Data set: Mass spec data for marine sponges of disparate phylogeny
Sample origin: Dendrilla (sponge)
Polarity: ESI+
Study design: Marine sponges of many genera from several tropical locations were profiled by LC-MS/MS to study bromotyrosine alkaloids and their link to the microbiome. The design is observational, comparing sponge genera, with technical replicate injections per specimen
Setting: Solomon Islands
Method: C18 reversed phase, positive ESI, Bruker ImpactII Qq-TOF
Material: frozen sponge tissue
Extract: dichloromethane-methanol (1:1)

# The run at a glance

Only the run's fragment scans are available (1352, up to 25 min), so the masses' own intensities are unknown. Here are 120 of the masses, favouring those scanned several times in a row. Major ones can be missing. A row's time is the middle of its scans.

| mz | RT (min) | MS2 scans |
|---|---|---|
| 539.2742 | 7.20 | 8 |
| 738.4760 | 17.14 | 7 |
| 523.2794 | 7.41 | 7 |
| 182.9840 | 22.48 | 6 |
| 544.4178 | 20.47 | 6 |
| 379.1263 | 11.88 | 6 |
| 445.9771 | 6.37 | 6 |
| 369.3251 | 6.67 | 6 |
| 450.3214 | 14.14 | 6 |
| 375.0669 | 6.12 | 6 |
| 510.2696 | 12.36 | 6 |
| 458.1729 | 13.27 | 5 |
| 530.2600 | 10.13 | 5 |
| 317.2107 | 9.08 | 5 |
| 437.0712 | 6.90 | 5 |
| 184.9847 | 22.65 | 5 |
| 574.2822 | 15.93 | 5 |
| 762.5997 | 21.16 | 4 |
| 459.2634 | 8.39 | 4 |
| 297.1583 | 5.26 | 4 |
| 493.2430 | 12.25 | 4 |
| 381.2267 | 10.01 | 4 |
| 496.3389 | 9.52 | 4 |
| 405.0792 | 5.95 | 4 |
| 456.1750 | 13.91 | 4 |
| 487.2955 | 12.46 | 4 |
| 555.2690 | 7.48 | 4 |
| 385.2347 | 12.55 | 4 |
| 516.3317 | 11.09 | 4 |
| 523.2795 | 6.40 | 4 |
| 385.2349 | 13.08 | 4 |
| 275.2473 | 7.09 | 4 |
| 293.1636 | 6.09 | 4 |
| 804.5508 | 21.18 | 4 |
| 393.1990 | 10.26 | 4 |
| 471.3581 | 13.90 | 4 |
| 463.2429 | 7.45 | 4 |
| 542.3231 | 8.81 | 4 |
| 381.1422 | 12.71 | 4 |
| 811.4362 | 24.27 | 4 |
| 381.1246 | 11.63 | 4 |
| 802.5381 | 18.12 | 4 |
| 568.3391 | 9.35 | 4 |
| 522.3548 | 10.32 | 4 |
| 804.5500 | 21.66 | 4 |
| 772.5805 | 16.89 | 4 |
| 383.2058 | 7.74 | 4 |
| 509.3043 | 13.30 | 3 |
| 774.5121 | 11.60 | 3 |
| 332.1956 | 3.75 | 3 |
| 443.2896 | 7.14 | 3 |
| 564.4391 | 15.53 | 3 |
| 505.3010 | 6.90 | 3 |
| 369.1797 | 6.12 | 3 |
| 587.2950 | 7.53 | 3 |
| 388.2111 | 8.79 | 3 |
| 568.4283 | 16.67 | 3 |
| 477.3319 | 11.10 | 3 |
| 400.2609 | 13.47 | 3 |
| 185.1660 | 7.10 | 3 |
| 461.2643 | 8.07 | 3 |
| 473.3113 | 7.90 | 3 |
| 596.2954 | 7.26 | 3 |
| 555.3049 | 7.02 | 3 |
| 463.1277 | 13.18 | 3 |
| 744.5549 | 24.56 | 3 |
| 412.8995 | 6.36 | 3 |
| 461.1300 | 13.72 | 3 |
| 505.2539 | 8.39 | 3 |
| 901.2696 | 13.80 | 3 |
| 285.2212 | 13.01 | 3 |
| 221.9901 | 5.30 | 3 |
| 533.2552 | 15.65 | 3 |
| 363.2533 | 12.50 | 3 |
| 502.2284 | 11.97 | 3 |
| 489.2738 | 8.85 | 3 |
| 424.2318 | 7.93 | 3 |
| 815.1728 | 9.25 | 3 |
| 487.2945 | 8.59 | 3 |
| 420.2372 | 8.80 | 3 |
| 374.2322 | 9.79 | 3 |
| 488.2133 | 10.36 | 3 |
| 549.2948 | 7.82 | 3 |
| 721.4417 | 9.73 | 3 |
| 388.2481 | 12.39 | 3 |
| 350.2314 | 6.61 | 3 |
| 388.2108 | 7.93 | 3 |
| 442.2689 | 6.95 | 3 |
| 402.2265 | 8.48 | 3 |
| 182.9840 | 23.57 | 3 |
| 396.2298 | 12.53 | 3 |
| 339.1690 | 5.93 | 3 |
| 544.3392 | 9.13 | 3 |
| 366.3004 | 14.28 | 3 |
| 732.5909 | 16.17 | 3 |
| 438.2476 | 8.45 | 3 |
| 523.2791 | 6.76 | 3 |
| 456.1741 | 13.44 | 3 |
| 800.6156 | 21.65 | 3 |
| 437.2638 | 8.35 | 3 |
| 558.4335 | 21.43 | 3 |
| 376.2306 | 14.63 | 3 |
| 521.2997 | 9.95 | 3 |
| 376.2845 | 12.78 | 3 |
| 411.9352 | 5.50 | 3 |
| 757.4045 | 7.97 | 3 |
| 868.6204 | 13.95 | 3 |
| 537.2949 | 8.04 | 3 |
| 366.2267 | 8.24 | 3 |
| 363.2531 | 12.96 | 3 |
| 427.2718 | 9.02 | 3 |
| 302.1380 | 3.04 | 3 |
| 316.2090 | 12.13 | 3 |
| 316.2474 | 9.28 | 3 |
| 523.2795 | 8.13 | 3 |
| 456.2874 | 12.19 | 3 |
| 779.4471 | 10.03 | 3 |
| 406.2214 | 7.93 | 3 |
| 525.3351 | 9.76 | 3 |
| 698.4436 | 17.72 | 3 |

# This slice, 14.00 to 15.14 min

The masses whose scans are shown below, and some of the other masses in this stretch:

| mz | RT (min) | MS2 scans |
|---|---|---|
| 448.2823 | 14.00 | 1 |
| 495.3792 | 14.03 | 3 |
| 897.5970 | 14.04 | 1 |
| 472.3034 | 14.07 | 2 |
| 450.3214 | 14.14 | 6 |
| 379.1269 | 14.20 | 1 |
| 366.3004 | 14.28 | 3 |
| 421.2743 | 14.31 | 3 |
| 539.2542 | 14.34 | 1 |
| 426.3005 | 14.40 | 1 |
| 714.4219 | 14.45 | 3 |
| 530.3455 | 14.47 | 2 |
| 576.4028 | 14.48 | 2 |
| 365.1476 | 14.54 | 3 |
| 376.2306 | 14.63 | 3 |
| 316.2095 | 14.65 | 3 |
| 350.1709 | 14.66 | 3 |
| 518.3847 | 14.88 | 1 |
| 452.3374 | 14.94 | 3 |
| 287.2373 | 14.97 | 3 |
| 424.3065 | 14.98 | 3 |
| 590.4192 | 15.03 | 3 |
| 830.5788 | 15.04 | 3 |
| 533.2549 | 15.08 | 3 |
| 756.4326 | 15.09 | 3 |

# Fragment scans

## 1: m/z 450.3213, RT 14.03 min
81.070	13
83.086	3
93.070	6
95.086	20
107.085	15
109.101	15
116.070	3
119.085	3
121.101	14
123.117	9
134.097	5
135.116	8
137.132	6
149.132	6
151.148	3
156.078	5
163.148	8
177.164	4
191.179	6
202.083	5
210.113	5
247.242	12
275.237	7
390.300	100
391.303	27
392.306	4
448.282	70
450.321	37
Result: The ion is C26H44NO5+.
Annotated peaks:
81.070 C6H9+
93.070 C7H9+
95.086 C7H11+
107.085 C8H11+
109.101 C8H13+
121.101 C9H13+
123.117 C9H15+
134.097 C9H12N+
135.116 C10H15+
137.132 C10H17+
149.132 C11H17+
163.148 C12H19+
177.164 C13H21+
191.179 C14H23+
210.113 C11H16NO3+
247.242 C18H31+
275.237 C19H31O+
390.300 C24H40NO3+ (C2H4O2 lost)
450.321 C26H44NO5+ precursor

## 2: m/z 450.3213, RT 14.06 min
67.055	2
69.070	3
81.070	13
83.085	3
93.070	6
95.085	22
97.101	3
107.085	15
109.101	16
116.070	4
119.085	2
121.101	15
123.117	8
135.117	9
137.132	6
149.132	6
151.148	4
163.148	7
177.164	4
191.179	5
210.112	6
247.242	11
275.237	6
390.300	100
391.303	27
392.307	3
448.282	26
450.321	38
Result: The ion is C26H44NO5+.
Annotated peaks:
81.070 C6H9+
93.070 C7H9+
95.085 C7H11+
107.085 C8H11+
109.101 C8H13+
121.101 C9H13+
123.117 C9H15+
135.117 C10H15+
137.132 C10H17+
149.132 C11H17+
163.148 C12H19+
177.164 C13H21+
191.179 C14H23+
210.112 C11H16NO3+
247.242 C18H31+
275.237 C19H31O+
390.300 C24H40NO3+ (C2H4O2 lost)
450.321 C26H44NO5+ precursor

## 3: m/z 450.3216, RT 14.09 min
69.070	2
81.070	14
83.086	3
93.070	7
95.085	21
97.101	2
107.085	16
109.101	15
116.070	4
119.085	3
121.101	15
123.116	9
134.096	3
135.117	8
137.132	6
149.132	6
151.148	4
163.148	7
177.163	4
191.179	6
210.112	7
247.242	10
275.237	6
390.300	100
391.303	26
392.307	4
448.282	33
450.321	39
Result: The ion is C26H44NO5+.
Annotated peaks:
81.070 C6H9+
93.070 C7H9+
95.085 C7H11+
107.085 C8H11+
109.101 C8H13+
121.101 C9H13+
123.116 C9H15+
135.117 C10H15+
137.132 C10H17+
149.132 C11H17+
163.148 C12H19+
191.179 C14H23+
210.112 C11H16NO3+
247.242 C18H31+
275.237 C19H31O+
390.300 C24H40NO3+ (C2H4O2 lost)
450.321 C26H44NO5+ precursor

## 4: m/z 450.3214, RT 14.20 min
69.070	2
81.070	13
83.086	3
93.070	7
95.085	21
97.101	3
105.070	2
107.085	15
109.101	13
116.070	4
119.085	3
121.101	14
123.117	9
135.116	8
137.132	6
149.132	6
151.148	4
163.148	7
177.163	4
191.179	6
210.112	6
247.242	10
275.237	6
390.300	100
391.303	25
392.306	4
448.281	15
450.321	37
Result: The ion is C26H44NO5+.
Annotated peaks:
81.070 C6H9+
93.070 C7H9+
95.085 C7H11+
107.085 C8H11+
109.101 C8H13+
121.101 C9H13+
123.117 C9H15+
135.116 C10H15+
137.132 C10H17+
149.132 C11H17+
163.148 C12H19+
177.163 C13H21+
191.179 C14H23+
210.112 C11H16NO3+
247.242 C18H31+
275.237 C19H31O+
390.300 C24H40NO3+ (C2H4O2 lost)
450.321 C26H44NO5+ precursor

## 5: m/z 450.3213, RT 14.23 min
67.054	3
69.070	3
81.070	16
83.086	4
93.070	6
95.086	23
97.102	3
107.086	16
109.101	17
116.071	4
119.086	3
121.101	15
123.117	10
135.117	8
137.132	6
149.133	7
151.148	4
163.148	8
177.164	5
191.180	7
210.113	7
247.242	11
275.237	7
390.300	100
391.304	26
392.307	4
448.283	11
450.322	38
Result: The ion is C26H44NO5+.
Annotated peaks:
81.070 C6H9+
93.070 C7H9+
95.086 C7H11+
107.086 C8H11+
109.101 C8H13+
121.101 C9H13+
123.117 C9H15+
135.117 C10H15+
137.132 C10H17+
149.133 C11H17+
151.148 C11H19+
163.148 C12H19+
177.164 C13H21+
191.180 C14H23+
210.113 C11H16NO3+
247.242 C18H31+
275.237 C19H31O+
390.300 C24H40NO3+ (C2H4O2 lost)
450.322 C26H44NO5+ precursor

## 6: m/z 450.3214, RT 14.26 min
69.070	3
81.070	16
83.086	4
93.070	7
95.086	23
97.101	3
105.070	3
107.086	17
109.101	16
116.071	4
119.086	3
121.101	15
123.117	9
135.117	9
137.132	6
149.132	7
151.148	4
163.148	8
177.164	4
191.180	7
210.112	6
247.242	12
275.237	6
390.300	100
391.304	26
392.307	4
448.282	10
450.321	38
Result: The ion is C26H44NO5+.
Annotated peaks:
81.070 C6H9+
93.070 C7H9+
95.086 C7H11+
107.086 C8H11+
109.101 C8H13+
121.101 C9H13+
123.117 C9H15+
135.117 C10H15+
137.132 C10H17+
149.132 C11H17+
151.148 C11H19+
163.148 C12H19+
177.164 C13H21+
191.180 C14H23+
210.112 C11H16NO3+
247.242 C18H31+
275.237 C19H31O+
390.300 C24H40NO3+ (C2H4O2 lost)
450.321 C26H44NO5+ precursor

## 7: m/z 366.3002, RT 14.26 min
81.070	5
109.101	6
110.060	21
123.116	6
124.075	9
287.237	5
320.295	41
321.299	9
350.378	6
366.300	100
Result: C22H40NO3+; most likely C22H39NO3 as [M+H]+. No structure assigned.
Annotated peaks:
81.070 C6H9+
109.101 C8H13+
110.060 C6H8NO+
123.116 C9H15+
124.075 C7H10NO+
287.237 C20H31O+
320.295 C21H38NO+ (CH2O2 lost)
366.300 C22H40NO3+ precursor

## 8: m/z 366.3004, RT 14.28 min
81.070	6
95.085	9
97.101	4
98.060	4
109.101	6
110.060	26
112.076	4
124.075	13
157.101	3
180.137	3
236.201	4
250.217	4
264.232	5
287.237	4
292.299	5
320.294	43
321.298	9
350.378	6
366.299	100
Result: C22H40NO3+; most likely C22H39NO3 as [M+H]+. No structure assigned.
Annotated peaks:
81.070 C6H9+
95.085 C7H11+
97.101 C7H13+
98.060 C5H8NO+
109.101 C8H13+
110.060 C6H8NO+
112.076 C6H10NO+
124.075 C7H10NO+
157.101 C12H13+
180.137 C11H18NO+
236.201 C15H26NO+
250.217 C16H28NO+
264.232 C17H30NO+
287.237 C20H31O+
292.299 C20H38N+ (C2H2O3 lost)
320.294 C21H38NO+ (CH2O2 lost)
366.299 C22H40NO3+ precursor

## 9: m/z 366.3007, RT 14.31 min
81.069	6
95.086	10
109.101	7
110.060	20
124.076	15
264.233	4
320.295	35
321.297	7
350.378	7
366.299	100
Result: C22H40NO3+; most likely C22H39NO3 as [M+H]+. No structure assigned.
Annotated peaks:
81.069 C6H9+
95.086 C7H11+
109.101 C8H13+
110.060 C6H8NO+
124.076 C7H10NO+
264.233 C17H30NO+
320.295 C21H38NO+ (CH2O2 lost)
366.299 C22H40NO3+ precursor

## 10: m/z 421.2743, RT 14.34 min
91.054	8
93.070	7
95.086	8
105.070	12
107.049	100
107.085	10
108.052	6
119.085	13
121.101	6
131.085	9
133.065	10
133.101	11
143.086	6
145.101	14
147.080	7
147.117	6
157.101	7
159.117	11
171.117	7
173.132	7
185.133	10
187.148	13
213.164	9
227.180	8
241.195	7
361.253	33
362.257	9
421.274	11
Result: Tentative composition C28H37O3+.
Annotated peaks:
91.054 C7H7+
93.070 C7H9+
95.086 C7H11+
105.070 C8H9+
107.049 C7H7O+
107.085 C8H11+
119.085 C9H11+
121.101 C9H13+
131.085 C10H11+
133.065 C9H9O+
133.101 C10H13+
143.086 C11H11+
145.101 C11H13+
147.080 C10H11O+
147.117 C11H15+
157.101 C12H13+
159.117 C12H15+
171.117 C13H15+
173.132 C13H17+
185.133 C14H17+
187.148 C14H19+
213.164 C16H21+
227.180 C17H23+
241.195 C18H25+
361.253 C26H33O+ (C2H4O2 lost)
421.274 C28H37O3+ precursor

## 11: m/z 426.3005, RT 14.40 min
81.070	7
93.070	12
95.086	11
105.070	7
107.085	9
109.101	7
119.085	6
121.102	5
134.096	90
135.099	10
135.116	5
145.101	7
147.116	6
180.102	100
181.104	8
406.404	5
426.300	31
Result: C27H40NO3+; most likely C27H39NO3 as [M+H]+. No structure assigned.
Ranked candidates for C27H39NO3 [M+H]+:
0.44 Spongidepsin, C#CCCCC1CC(C)CCC(C)CC(C)C(=O)N(C)C(Cc2ccccc2)C(=O)O1
0.56 something else
Annotated peaks:
81.070 C6H9+
93.070 C7H9+
95.086 C7H11+
105.070 C8H9+
107.085 C8H11+
109.101 C8H13+
119.085 C9H11+
121.102 C9H13+
134.096 C9H12N+
135.116 C10H15+
145.101 C11H13+
147.116 C11H15+
180.102 C10H14NO2+
426.300 C27H40NO3+ precursor

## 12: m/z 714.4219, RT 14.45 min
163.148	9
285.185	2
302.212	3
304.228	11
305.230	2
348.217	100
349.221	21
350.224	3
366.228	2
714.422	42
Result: Candidate ion formulas, none certain: C40H60NO10+, score 0.27; C33H65NO13P+, score 0.09. Small ions: 163.148 C12H19+.

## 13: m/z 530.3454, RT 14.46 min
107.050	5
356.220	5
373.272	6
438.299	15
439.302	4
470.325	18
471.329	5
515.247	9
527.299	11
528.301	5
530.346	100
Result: C29H49NNaO6+; most likely C29H49NO6 as [M+Na]+. No structure assigned.
Annotated peaks:
107.050 C7H7O+
356.220 C20H31NNaO3+
530.346 C29H49NNaO6+ precursor

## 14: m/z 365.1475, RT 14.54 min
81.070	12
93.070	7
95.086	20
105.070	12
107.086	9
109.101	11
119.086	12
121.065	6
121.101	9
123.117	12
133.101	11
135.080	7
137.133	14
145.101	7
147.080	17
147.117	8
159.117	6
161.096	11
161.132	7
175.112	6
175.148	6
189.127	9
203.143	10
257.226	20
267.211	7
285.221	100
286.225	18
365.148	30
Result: Small ions: 161.132 C12H17+, 159.117 C12H15+, 147.117 C11H15+, 145.101 C11H13+, 137.133 C10H17+, 133.101 C10H13+, 123.117 C9H15+, 121.101 C9H13+, 119.086 C9H11+, 109.101 C8H13+, 107.086 C8H11+, 105.070 C8H9+, 95.086 C7H11+, 93.070 C7H9+, 81.070 C6H9+.

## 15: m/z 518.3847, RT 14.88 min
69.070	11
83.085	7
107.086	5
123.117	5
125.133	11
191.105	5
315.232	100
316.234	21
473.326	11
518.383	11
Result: Tentative composition C31H52NO5+.
Annotated peaks:
69.070 C5H9+
83.085 C6H11+
107.086 C8H11+
123.117 C9H15+
125.133 C9H17+
191.105 C12H15O2+
315.232 C21H31O2+
473.326 C29H45O5+ (C2H7N lost)
518.383 C31H52NO5+ precursor

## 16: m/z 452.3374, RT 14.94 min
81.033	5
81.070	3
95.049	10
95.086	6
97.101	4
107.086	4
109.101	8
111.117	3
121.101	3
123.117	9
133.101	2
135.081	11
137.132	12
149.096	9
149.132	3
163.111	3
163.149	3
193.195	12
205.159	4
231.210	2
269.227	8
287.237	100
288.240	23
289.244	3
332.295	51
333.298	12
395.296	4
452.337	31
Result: Small ions: 137.132 C10H17+, 123.117 C9H15+, 109.101 C8H13+, 95.086 C7H11+.

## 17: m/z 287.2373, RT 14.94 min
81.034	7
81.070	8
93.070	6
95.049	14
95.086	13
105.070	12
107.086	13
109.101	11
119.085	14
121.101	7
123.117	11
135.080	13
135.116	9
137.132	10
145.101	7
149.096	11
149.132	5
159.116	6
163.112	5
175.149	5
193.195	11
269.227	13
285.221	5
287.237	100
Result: The ion is C20H31O+.
Annotated peaks:
81.034 C5H5O+
81.070 C6H9+
93.070 C7H9+
95.049 C6H7O+
95.086 C7H11+
105.070 C8H9+
107.086 C8H11+
109.101 C8H13+
119.085 C9H11+
121.101 C9H13+
123.117 C9H15+
135.080 C9H11O+
135.116 C10H15+
137.132 C10H17+
145.101 C11H13+
149.096 C10H13O+
149.132 C11H17+
159.116 C12H15+
163.112 C11H15O+
175.149 C13H19+
193.195 C14H25+ (C6H6O lost)
269.227 C20H29+ (H2O lost)
287.237 C20H31O+ precursor

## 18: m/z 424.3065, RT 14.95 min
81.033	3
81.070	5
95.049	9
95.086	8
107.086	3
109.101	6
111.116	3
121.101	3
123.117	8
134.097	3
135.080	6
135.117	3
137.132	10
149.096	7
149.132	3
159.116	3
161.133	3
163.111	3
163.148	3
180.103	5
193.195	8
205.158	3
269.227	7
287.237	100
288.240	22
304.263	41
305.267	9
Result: The ion is C24H42NO5+.
Annotated peaks:
81.070 C6H9+
95.049 C6H7O+
95.086 C7H11+
109.101 C8H13+
123.117 C9H15+
135.080 C9H11O+
137.132 C10H17+
149.096 C10H13O+
180.103 C10H14NO2+
193.195 C14H25+
287.237 C20H31O+
304.263 C20H34NO+

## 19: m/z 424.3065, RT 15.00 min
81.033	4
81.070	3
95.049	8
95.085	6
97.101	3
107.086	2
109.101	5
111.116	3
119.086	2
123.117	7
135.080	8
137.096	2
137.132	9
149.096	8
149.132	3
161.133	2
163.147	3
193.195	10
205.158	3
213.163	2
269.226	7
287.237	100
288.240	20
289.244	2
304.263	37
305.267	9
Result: The ion is C24H42NO5+.
Annotated peaks:
81.033 C5H5O+
95.049 C6H7O+
95.085 C7H11+
109.101 C8H13+
123.117 C9H15+
135.080 C9H11O+
137.132 C10H17+
149.096 C10H13O+
193.195 C14H25+
287.237 C20H31O+
304.263 C20H34NO+

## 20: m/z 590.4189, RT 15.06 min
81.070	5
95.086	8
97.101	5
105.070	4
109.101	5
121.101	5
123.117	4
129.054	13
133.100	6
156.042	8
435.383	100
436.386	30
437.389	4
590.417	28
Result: The ion is C31H61NO7P+.
Annotated peaks:
81.070 C6H9+
95.086 C7H11+
97.101 C7H13+
109.101 C8H13+
121.101 C9H13+
123.117 C9H15+
129.054 C6H9O3+
133.100 C10H13+
156.042 C3H11NO4P+
435.383 C28H51O3+
590.417 C31H61NO7P+ precursor

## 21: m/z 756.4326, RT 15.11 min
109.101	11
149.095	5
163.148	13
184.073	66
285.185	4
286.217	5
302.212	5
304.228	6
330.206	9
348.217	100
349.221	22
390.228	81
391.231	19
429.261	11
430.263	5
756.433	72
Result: Candidate ion formulas, none certain: C42H62NO11+, score 0.12; C35H67NO14P+, score 0.10. Small ions: 163.148 C12H19+, 109.101 C8H13+.

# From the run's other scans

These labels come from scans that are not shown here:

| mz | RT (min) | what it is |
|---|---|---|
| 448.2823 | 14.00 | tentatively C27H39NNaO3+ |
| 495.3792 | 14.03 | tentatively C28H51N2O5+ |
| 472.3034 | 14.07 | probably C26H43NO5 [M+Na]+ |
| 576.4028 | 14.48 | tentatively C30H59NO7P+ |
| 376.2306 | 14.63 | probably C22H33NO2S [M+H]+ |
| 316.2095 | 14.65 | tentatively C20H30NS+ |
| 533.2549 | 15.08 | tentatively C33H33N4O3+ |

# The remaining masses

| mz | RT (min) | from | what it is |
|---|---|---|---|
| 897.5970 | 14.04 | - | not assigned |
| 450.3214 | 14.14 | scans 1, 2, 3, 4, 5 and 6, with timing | probably [M+H]+ of the molecule that gives 472.3034 (C26H43NO5) |
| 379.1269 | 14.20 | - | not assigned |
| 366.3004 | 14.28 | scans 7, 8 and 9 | probably C22H39NO3 [M+H]+ |
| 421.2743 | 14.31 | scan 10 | tentatively C28H37O3+ |
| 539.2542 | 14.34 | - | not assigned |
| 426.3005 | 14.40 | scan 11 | probably C27H39NO3 [M+H]+ |
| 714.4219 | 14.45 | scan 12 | not assigned |
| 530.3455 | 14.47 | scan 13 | probably C29H49NO6 [M+Na]+ |
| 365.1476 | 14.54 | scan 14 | not assigned |
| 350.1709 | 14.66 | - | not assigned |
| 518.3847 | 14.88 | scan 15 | tentatively C31H52NO5+ |
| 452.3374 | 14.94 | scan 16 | not assigned |
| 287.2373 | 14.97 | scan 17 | C20H31O+ |
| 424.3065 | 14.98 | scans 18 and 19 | C24H42NO5+ |
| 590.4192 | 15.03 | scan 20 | C31H61NO7P+ |
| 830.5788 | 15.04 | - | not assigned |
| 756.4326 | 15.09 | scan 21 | not assigned |

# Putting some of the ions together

- At 14.07 min, 2 masses probably come from one molecule, C26H43NO5: 472.3034 [M+Na]+ and 450.3214 [M+H]+.